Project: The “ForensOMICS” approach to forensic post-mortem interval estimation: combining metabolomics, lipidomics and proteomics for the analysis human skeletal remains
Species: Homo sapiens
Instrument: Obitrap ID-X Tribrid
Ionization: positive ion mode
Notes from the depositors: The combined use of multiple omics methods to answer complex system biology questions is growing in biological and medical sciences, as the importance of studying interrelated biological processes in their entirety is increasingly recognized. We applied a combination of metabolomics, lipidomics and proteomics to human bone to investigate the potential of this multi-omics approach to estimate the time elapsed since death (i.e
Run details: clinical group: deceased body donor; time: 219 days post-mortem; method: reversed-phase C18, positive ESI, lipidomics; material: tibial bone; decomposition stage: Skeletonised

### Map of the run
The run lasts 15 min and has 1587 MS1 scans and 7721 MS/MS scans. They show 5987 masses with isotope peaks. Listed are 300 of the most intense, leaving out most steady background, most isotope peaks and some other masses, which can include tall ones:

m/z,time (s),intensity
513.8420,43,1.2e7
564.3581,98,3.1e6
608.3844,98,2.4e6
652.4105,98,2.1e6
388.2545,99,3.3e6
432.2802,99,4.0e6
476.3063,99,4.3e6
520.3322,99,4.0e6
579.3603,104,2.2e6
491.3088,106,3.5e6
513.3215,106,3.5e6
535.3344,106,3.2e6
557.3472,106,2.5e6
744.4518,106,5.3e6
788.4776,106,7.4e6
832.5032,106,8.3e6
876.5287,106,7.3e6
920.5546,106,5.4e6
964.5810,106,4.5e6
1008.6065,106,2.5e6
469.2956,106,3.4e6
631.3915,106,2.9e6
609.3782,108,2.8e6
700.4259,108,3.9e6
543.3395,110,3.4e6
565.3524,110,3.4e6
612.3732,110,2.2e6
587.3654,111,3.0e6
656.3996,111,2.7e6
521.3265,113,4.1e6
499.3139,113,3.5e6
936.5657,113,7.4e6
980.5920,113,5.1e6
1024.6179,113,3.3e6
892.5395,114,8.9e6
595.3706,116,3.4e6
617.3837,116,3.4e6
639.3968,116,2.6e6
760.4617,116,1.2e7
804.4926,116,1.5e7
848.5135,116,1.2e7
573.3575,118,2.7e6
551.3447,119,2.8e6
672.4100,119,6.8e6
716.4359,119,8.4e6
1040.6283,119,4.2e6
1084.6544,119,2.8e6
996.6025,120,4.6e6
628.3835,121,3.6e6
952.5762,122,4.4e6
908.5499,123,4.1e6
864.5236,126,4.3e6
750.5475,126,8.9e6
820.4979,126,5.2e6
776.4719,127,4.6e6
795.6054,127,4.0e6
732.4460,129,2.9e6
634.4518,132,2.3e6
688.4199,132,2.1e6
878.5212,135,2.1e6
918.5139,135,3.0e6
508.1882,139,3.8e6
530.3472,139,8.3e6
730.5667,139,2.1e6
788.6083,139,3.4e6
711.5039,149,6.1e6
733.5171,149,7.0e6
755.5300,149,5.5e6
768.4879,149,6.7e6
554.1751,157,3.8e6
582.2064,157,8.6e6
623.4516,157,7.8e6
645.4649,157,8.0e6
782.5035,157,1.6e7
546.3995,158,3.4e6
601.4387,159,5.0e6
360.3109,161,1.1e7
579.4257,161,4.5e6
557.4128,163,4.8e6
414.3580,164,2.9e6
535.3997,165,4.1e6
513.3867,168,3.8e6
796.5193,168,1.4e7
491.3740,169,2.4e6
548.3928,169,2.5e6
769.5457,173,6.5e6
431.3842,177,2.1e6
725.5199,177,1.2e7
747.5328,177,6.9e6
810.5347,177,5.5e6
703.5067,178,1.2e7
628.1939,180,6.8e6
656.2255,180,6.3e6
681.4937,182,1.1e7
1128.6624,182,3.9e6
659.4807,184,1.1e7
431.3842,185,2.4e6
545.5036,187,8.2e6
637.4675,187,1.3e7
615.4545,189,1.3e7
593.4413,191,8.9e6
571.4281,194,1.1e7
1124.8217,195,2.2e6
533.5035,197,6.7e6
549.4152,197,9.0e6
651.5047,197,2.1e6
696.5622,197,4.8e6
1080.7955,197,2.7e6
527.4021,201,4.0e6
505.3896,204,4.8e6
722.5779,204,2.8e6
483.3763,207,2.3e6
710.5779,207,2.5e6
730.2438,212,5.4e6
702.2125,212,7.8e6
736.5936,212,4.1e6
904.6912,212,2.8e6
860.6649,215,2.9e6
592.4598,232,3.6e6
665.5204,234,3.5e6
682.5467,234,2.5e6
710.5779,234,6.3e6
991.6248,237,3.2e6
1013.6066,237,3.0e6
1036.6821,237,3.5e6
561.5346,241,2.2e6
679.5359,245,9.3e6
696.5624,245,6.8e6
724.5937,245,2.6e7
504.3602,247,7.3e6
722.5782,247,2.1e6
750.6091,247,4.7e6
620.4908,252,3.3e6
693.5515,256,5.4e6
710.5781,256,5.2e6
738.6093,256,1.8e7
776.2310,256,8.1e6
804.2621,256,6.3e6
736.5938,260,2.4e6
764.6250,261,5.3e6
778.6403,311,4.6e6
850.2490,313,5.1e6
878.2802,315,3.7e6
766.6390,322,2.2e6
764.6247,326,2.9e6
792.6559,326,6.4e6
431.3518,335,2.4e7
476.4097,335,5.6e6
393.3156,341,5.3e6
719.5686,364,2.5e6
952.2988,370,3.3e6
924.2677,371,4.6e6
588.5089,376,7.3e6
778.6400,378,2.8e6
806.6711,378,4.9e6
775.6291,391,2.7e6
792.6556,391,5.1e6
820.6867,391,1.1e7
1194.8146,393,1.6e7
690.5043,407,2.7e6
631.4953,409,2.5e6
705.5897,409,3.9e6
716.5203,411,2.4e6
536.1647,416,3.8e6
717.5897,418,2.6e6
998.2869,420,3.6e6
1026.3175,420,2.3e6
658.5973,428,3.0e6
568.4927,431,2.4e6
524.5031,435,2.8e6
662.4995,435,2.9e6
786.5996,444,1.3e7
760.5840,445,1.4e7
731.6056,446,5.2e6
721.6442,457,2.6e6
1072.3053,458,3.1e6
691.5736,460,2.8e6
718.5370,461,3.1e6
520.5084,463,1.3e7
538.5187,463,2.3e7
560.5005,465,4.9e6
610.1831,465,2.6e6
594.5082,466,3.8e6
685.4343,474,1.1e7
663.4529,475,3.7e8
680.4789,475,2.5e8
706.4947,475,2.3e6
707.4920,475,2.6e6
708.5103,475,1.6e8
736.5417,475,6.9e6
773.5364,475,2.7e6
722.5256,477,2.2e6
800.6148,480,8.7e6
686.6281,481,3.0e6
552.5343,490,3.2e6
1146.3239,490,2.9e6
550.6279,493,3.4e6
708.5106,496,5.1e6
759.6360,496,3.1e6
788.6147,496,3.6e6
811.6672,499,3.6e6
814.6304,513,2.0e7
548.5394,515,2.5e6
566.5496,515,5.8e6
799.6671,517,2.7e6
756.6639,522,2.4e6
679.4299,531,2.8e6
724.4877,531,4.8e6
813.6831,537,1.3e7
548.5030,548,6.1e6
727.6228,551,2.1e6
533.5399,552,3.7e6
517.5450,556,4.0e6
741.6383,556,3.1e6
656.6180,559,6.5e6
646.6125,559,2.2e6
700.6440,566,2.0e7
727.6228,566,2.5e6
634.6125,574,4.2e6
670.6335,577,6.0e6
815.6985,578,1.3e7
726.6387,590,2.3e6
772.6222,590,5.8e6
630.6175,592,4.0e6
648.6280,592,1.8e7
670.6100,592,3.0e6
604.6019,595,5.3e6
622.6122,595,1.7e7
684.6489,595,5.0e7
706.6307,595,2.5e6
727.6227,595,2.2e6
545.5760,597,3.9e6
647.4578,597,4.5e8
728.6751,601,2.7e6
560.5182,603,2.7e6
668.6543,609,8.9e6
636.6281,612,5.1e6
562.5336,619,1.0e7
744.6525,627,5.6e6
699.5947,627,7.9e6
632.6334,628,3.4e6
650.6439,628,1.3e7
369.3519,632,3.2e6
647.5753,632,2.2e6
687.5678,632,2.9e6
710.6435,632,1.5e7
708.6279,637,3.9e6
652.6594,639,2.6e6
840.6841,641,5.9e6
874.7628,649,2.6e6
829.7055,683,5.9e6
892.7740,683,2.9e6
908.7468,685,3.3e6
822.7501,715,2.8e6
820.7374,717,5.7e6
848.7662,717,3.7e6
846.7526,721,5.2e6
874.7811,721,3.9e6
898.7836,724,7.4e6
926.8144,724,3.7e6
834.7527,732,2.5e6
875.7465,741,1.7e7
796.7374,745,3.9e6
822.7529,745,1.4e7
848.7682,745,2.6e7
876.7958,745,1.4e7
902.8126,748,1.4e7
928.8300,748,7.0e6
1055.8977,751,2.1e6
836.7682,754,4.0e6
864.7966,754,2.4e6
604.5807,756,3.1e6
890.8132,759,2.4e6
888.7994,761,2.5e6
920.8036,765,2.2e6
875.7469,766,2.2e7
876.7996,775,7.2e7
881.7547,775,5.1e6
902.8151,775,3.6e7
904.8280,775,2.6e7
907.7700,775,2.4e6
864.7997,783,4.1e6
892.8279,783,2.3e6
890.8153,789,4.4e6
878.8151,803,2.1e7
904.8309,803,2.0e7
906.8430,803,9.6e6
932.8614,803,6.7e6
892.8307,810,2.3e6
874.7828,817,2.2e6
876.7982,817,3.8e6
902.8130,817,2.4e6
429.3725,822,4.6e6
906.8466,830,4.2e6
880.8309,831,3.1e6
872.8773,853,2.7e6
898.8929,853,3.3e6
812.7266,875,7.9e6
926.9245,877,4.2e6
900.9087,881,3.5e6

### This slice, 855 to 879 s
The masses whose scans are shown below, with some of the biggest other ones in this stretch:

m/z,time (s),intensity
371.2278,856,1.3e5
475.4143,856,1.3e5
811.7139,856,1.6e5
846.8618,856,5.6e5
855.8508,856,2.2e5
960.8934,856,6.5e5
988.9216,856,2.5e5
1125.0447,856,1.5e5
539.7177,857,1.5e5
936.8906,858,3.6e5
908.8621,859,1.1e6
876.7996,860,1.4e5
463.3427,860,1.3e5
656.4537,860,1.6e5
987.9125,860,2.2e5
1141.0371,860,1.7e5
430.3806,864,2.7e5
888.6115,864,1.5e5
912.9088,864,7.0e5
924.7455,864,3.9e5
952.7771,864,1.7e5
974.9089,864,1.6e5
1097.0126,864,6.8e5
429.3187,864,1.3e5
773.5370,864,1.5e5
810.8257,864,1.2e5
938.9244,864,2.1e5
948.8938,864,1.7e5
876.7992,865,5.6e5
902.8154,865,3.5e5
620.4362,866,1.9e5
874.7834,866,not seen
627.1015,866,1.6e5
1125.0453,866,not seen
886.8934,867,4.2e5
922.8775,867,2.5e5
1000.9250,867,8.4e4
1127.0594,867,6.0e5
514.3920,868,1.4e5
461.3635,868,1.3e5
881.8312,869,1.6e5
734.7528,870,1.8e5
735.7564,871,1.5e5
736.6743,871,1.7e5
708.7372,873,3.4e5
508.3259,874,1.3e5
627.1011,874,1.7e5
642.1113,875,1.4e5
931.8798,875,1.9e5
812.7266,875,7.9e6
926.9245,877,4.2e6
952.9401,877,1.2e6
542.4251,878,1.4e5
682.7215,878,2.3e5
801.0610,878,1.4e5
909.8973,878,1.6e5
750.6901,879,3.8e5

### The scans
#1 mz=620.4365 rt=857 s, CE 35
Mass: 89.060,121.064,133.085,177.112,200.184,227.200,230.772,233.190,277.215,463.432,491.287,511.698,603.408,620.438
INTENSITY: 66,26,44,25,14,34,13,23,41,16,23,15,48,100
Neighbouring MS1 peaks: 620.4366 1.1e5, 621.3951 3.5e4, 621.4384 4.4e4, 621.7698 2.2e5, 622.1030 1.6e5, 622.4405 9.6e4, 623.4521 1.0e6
C32H62NO10+; most likely C32H58O10 as [M+NH4]+. No structure assigned.
Peak formulas, by exact mass:
620.438 precursor
603.408 C32H59O10+
277.215 C18H29O2+
233.190 C16H25O+
227.200 C14H27O2+
177.112 C8H17O4+
121.064 C8H9O+
89.060 C4H9O2+
Chance of each structure for C32H58O10 [M+NH4]+:
Igepal CA, CC(C)(C)CC(C)(C)c1ccc(OCCOCCOCCOCCOCCOCCOCCOCCOCCO)cc1: 29%
CCCCCCCCc1ccc(OCCOCCOCCOCCOCCOCCOCCOCCOCCO)cc1: 17%
CCCCCCCCc1ccccc1OCCOCCOCCOCCOCCOCCOCCOCCOCCO: 3%
other: 51%

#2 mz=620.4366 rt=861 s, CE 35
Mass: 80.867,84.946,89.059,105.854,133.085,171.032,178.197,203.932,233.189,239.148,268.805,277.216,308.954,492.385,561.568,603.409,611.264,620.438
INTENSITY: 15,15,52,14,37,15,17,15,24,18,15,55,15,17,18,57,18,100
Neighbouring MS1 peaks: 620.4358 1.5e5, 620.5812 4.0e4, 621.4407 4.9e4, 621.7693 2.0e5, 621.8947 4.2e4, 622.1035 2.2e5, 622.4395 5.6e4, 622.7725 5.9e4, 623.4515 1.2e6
Ion formula probably C32H62NO10+.
Peak formulas, by exact mass:
620.438 precursor
603.409 C32H59O10+
277.216 C18H29O2+
239.148 C10H23O6+
233.189 C16H25O+
89.059 C4H9O2+

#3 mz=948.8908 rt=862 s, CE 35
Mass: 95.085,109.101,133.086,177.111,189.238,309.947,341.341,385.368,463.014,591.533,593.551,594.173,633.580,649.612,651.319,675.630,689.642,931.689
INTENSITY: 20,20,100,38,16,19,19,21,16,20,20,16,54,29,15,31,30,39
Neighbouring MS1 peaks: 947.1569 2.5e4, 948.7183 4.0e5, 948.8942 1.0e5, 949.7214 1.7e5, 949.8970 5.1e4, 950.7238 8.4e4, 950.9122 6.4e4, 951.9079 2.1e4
Ion formula probably C60H118NO6+. The spectrum may be mixed.
Peak formulas, by exact mass:
689.642 C45H85O4+
649.612 C42H81O4+
633.580 C41H77O4+
593.551 C38H73O4+
591.533 C38H71O4+
385.368 C24H49O3+
341.341 C22H45O2+
109.101 C8H13+
95.085 C7H11+

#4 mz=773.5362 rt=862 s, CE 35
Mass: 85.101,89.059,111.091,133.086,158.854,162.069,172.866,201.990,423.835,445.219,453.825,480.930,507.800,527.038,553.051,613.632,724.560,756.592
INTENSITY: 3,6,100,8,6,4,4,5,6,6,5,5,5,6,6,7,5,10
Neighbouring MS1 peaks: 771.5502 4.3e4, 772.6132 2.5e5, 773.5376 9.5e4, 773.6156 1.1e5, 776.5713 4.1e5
By mass alone: 111.091 C6H11N2+, 89.059 C4H9O2+. The spectrum may be mixed.

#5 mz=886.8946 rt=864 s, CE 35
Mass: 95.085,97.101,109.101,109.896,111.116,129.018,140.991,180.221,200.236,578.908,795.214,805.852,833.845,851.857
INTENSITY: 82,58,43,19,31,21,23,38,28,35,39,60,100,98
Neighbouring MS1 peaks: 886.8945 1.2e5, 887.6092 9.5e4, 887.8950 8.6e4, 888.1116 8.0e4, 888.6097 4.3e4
Precursor loses H2O + NH3 to 851.857. By mass alone: 129.018 C5H5O4+, 111.116 C8H15+, 109.101 C8H13+, 97.101 C7H13+, 95.085 C7H11+.

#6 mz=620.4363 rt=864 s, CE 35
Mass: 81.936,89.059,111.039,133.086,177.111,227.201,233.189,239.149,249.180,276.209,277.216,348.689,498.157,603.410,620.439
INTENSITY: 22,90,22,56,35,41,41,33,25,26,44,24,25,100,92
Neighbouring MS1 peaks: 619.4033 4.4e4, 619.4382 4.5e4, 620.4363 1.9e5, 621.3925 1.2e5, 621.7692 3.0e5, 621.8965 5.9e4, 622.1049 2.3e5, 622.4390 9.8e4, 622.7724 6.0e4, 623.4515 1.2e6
Precursor loses NH3 to 603.410. By mass alone: 89.059 C4H9O2+.

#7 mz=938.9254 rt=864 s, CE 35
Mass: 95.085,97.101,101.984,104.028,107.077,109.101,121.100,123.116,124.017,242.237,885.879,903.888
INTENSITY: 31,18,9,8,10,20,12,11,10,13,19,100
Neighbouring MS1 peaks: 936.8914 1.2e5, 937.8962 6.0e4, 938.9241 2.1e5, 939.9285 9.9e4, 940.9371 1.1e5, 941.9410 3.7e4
Precursor loses H2O + NH3 to 903.888. By mass alone: 123.116 C9H15+, 121.100 C9H13+, 109.101 C8H13+, 97.101 C7H13+, 95.085 C7H11+.

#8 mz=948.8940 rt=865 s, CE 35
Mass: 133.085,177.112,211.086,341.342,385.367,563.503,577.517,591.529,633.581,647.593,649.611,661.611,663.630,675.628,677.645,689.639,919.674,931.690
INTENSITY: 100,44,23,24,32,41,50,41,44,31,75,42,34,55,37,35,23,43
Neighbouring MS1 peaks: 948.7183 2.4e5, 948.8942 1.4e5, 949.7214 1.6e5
C60H118NO6+; most likely C60H114O6 as [M+NH4]+. No structure assigned. Likely class: Glycerolipids.
Peak formulas, by exact mass:
675.628 C44H83O4+
661.611 C43H81O4+
649.611 C42H81O4+
647.593 C42H79O4+
633.581 C41H77O4+
577.517 C37H69O4+
563.503 C36H67O4+
385.367 C24H49O3+
341.342 C22H45O2+

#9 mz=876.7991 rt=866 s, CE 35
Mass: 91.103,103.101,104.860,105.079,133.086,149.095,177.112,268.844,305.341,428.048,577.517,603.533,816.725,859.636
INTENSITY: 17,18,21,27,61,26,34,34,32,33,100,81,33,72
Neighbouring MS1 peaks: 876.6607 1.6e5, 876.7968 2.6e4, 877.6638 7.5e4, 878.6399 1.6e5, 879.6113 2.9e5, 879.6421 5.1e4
Ion formula probably C55H106NO6+. Likely class: Glycerolipids. The spectrum may be mixed.
Peak formulas, by exact mass:
603.533 C39H71O4+
577.517 C37H69O4+
149.095 C10H13O+

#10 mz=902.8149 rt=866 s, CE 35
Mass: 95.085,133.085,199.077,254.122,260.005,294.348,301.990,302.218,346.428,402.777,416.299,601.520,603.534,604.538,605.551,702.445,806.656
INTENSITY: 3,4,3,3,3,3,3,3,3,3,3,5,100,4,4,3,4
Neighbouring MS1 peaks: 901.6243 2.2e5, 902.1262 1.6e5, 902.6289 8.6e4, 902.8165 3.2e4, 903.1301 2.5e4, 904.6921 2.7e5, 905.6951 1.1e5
Ion formula probably C57H108NO6+.
Peak formulas, by exact mass:
603.534 C39H71O4+
601.520 C39H69O4+

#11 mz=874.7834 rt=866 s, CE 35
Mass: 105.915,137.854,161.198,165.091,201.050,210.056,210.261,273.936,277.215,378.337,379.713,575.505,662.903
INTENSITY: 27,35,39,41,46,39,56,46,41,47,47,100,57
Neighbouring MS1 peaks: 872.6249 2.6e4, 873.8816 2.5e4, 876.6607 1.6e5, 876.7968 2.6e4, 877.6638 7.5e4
Ion formula C55H104NO6+; adduct and structure open. Some main peaks are unassigned, so the spectrum may be mixed.

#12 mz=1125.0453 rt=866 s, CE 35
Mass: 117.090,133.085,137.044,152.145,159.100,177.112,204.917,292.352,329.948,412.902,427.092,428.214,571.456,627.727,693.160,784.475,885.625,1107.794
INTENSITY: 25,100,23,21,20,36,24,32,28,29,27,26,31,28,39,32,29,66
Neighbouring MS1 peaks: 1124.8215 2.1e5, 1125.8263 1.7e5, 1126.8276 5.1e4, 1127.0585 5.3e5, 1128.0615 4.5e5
By mass alone: 117.090 C6H13O2+.

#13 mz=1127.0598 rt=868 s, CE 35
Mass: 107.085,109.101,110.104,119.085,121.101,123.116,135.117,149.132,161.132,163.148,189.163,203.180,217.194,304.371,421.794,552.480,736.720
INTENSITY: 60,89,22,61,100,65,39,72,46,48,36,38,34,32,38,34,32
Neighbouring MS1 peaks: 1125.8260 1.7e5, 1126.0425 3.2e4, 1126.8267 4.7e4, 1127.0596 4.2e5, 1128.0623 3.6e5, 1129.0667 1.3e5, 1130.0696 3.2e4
By mass alone: 163.148 C12H19+, 161.132 C12H17+, 149.132 C11H17+, 135.117 C10H15+, 123.116 C9H15+, 121.101 C9H13+, 119.085 C9H11+, 109.101 C8H13+, 107.085 C8H11+.

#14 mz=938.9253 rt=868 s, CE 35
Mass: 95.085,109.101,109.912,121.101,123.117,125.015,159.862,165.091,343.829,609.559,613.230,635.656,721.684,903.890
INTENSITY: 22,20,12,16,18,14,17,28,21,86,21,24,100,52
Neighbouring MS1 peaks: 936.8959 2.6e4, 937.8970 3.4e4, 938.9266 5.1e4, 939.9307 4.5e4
By mass alone: 123.117 C9H15+, 121.101 C9H13+, 109.101 C8H13+, 95.085 C7H11+.

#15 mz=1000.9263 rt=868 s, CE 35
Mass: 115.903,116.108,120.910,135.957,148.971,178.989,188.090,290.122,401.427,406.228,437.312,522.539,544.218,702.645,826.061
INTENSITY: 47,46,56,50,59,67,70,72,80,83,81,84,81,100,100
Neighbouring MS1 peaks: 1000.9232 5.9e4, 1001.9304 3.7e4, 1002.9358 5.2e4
Ion formula probably C64H122NO6+. A better scan would help confirm this. Some main peaks are unassigned, so the spectrum may be mixed.

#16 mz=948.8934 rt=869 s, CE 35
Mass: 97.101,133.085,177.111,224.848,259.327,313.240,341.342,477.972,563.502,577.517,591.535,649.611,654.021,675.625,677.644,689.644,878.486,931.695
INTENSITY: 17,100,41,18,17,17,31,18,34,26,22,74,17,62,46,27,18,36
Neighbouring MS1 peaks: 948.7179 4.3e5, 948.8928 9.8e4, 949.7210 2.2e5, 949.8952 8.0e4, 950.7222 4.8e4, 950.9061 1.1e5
Ion formula probably C60H118NO6+.
Peak formulas, by exact mass:
689.644 C45H85O4+
677.644 C44H85O4+
675.625 C44H83O4+
649.611 C42H81O4+
591.535 C38H71O4+
577.517 C37H69O4+
563.502 C36H67O4+
341.342 C22H45O2+
313.240 C21H31NO+•
97.101 C7H13+

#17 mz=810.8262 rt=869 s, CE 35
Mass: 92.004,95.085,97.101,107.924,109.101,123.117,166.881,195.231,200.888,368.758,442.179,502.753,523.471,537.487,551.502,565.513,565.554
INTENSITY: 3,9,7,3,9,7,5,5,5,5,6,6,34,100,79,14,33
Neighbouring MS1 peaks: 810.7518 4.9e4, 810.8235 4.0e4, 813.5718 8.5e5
By mass alone: 123.117 C9H15+, 109.101 C8H13+, 97.101 C7H13+, 95.085 C7H11+. The spectrum may be mixed.

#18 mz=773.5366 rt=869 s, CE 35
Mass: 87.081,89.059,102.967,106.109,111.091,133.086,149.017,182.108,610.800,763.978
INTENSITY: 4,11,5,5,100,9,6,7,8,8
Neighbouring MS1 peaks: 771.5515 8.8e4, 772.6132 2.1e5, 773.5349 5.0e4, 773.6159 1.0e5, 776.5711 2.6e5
By mass alone: 111.091 C6H11N2+, 89.059 C4H9O2+. The spectrum may be mixed.

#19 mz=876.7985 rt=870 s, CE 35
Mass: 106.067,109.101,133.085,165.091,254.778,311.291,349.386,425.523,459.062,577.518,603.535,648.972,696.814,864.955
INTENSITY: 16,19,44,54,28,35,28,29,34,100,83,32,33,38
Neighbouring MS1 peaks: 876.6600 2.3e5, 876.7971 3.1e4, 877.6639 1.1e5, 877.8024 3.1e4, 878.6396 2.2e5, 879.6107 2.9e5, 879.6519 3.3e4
Ion formula probably C55H106NO6+.
Peak formulas, by exact mass:
603.535 C39H71O4+
577.518 C37H69O4+
165.091 C10H13O2+
109.101 C8H13+

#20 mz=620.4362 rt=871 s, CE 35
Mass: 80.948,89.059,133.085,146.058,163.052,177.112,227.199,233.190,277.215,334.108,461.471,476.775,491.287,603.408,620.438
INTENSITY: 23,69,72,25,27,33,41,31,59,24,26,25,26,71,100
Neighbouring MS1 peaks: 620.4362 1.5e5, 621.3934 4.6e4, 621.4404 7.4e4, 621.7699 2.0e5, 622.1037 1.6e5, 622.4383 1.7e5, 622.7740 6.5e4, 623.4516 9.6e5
C32H62NO10+; most likely C32H58O10 as [M+NH4]+. No structure assigned.
Peak formulas, by exact mass:
620.438 precursor
603.408 C32H59O10+
277.215 C18H29O2+
233.190 C16H25O+
227.199 C14H27O2+
177.112 C8H17O4+
89.059 C4H9O2+
Chance of each structure for C32H58O10 [M+NH4]+:
Igepal CA, CC(C)(C)CC(C)(C)c1ccc(OCCOCCOCCOCCOCCOCCOCCOCCOCCO)cc1: 29%
CCCCCCCCc1ccc(OCCOCCOCCOCCOCCOCCOCCOCCOCCO)cc1: 17%
CCCCCCCCc1ccccc1OCCOCCOCCOCCOCCOCCOCCOCCOCCO: 3%
other: 51%

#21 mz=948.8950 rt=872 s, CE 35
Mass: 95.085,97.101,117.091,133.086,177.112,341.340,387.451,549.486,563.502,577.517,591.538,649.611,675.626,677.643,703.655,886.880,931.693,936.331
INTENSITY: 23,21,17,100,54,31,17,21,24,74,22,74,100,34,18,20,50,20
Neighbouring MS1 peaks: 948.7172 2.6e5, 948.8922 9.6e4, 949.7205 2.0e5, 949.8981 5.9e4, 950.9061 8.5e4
Ion formula probably C60H118NO6+.
Peak formulas, by exact mass:
703.655 C46H87O4+
677.643 C44H85O4+
675.626 C44H83O4+
649.611 C42H81O4+
577.517 C37H69O4+
563.502 C36H67O4+
549.486 C35H65O4+
341.340 C22H45O2+
117.091 C6H13O2+
97.101 C7H13+
95.085 C7H11+

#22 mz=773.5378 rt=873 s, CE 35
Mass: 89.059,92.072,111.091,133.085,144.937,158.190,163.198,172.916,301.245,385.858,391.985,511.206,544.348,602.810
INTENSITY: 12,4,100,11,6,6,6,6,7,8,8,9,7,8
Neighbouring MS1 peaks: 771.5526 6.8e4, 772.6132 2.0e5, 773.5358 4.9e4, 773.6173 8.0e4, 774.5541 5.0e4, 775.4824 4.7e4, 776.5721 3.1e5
By mass alone: 158.190 C10H24N+, 111.091 C6H11N2+, 89.059 C4H9O2+. The spectrum may be mixed.

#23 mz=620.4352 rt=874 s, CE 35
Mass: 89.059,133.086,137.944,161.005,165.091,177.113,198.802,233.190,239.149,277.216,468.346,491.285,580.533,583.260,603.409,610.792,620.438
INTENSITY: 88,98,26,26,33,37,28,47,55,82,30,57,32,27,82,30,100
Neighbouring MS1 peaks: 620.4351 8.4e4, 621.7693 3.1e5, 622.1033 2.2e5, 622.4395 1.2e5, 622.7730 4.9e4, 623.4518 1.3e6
Tentatively Igepal CA, CC(C)(C)CC(C)(C)c1ccc(OCCOCCOCCOCCOCCOCCOCCOCCOCCO)cc1 or a related isomer (C32H58O10, [M+NH4]+). Likely class: Benzene and substituted derivatives.
Peak formulas, by exact mass:
620.438 precursor
603.409 C32H59O10+
491.285 C24H43O10+
277.216 C18H29O2+
239.149 C10H23O6+
233.190 C16H25O+
177.113 C8H17O4+
165.091 C10H13O2+
89.059 C4H9O2+
Chance of each structure for C32H58O10 [M+NH4]+:
Igepal CA, CC(C)(C)CC(C)(C)c1ccc(OCCOCCOCCOCCOCCOCCOCCOCCOCCO)cc1: 38%
CCCCCCCCc1ccc(OCCOCCOCCOCCOCCOCCOCCOCCOCCO)cc1: 6%
other: 56%

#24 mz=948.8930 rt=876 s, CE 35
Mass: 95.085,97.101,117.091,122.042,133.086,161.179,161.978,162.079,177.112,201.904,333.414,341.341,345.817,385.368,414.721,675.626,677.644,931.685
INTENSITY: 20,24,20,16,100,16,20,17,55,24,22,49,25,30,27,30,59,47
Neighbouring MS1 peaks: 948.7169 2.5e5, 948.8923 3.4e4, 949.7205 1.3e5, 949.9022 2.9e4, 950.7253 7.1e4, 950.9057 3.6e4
Ion formula probably C60H118NO6+. The spectrum may be mixed.
Peak formulas, by exact mass:
677.644 C44H85O4+
675.626 C44H83O4+
385.368 C24H49O3+
341.341 C22H45O2+
117.091 C6H13O2+
97.101 C7H13+
95.085 C7H11+

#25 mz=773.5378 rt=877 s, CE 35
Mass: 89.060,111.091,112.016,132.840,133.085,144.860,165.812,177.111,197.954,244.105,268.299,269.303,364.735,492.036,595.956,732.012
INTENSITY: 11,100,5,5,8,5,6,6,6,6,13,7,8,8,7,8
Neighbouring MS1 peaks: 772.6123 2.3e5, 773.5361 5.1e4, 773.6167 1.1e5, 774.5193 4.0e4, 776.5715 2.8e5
By mass alone: 111.091 C6H11N2+, 89.060 C4H9O2+. The spectrum may be mixed.

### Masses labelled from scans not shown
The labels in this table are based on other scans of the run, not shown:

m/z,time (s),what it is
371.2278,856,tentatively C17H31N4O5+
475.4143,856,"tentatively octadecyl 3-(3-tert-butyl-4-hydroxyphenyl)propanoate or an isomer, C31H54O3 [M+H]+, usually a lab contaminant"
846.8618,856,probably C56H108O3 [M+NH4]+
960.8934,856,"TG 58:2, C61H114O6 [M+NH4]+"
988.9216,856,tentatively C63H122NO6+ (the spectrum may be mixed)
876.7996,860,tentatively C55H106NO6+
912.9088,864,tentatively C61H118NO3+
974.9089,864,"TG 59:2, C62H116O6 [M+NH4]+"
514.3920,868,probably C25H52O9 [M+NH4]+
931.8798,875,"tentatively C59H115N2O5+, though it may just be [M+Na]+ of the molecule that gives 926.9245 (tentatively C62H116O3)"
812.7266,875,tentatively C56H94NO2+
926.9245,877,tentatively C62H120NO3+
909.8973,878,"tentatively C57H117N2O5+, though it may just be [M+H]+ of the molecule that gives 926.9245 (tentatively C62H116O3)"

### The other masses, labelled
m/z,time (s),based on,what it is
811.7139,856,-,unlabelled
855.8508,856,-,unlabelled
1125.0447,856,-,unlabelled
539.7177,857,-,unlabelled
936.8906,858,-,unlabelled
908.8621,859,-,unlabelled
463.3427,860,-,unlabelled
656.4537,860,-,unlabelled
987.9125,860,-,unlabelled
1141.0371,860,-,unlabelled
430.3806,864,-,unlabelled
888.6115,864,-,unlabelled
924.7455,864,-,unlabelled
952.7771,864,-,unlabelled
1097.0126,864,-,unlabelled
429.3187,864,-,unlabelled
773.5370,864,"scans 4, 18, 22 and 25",unlabelled
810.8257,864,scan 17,unlabelled
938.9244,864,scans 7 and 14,unlabelled
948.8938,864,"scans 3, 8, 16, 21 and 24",probably C60H114O6 [M+NH4]+
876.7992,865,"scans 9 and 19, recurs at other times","tentatively C55H106NO6+ (the spectrum may be mixed) (perhaps background, or a peak's tail)"
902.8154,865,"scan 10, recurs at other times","tentatively C57H108NO6+ (perhaps background, or a peak's tail)"
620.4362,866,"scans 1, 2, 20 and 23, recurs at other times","tentatively Igepal CA or an isomer, C32H58O10 [M+NH4]+, usually a lab contaminant (perhaps background, or a peak's tail)"
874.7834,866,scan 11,"probably C55H104NO6+ (the spectrum may be mixed) (not in the survey scan, so doubtful)"
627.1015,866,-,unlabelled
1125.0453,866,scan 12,unlabelled
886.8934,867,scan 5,unlabelled
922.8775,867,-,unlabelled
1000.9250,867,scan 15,tentatively C64H122NO6+ (the spectrum may be mixed)
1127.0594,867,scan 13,unlabelled
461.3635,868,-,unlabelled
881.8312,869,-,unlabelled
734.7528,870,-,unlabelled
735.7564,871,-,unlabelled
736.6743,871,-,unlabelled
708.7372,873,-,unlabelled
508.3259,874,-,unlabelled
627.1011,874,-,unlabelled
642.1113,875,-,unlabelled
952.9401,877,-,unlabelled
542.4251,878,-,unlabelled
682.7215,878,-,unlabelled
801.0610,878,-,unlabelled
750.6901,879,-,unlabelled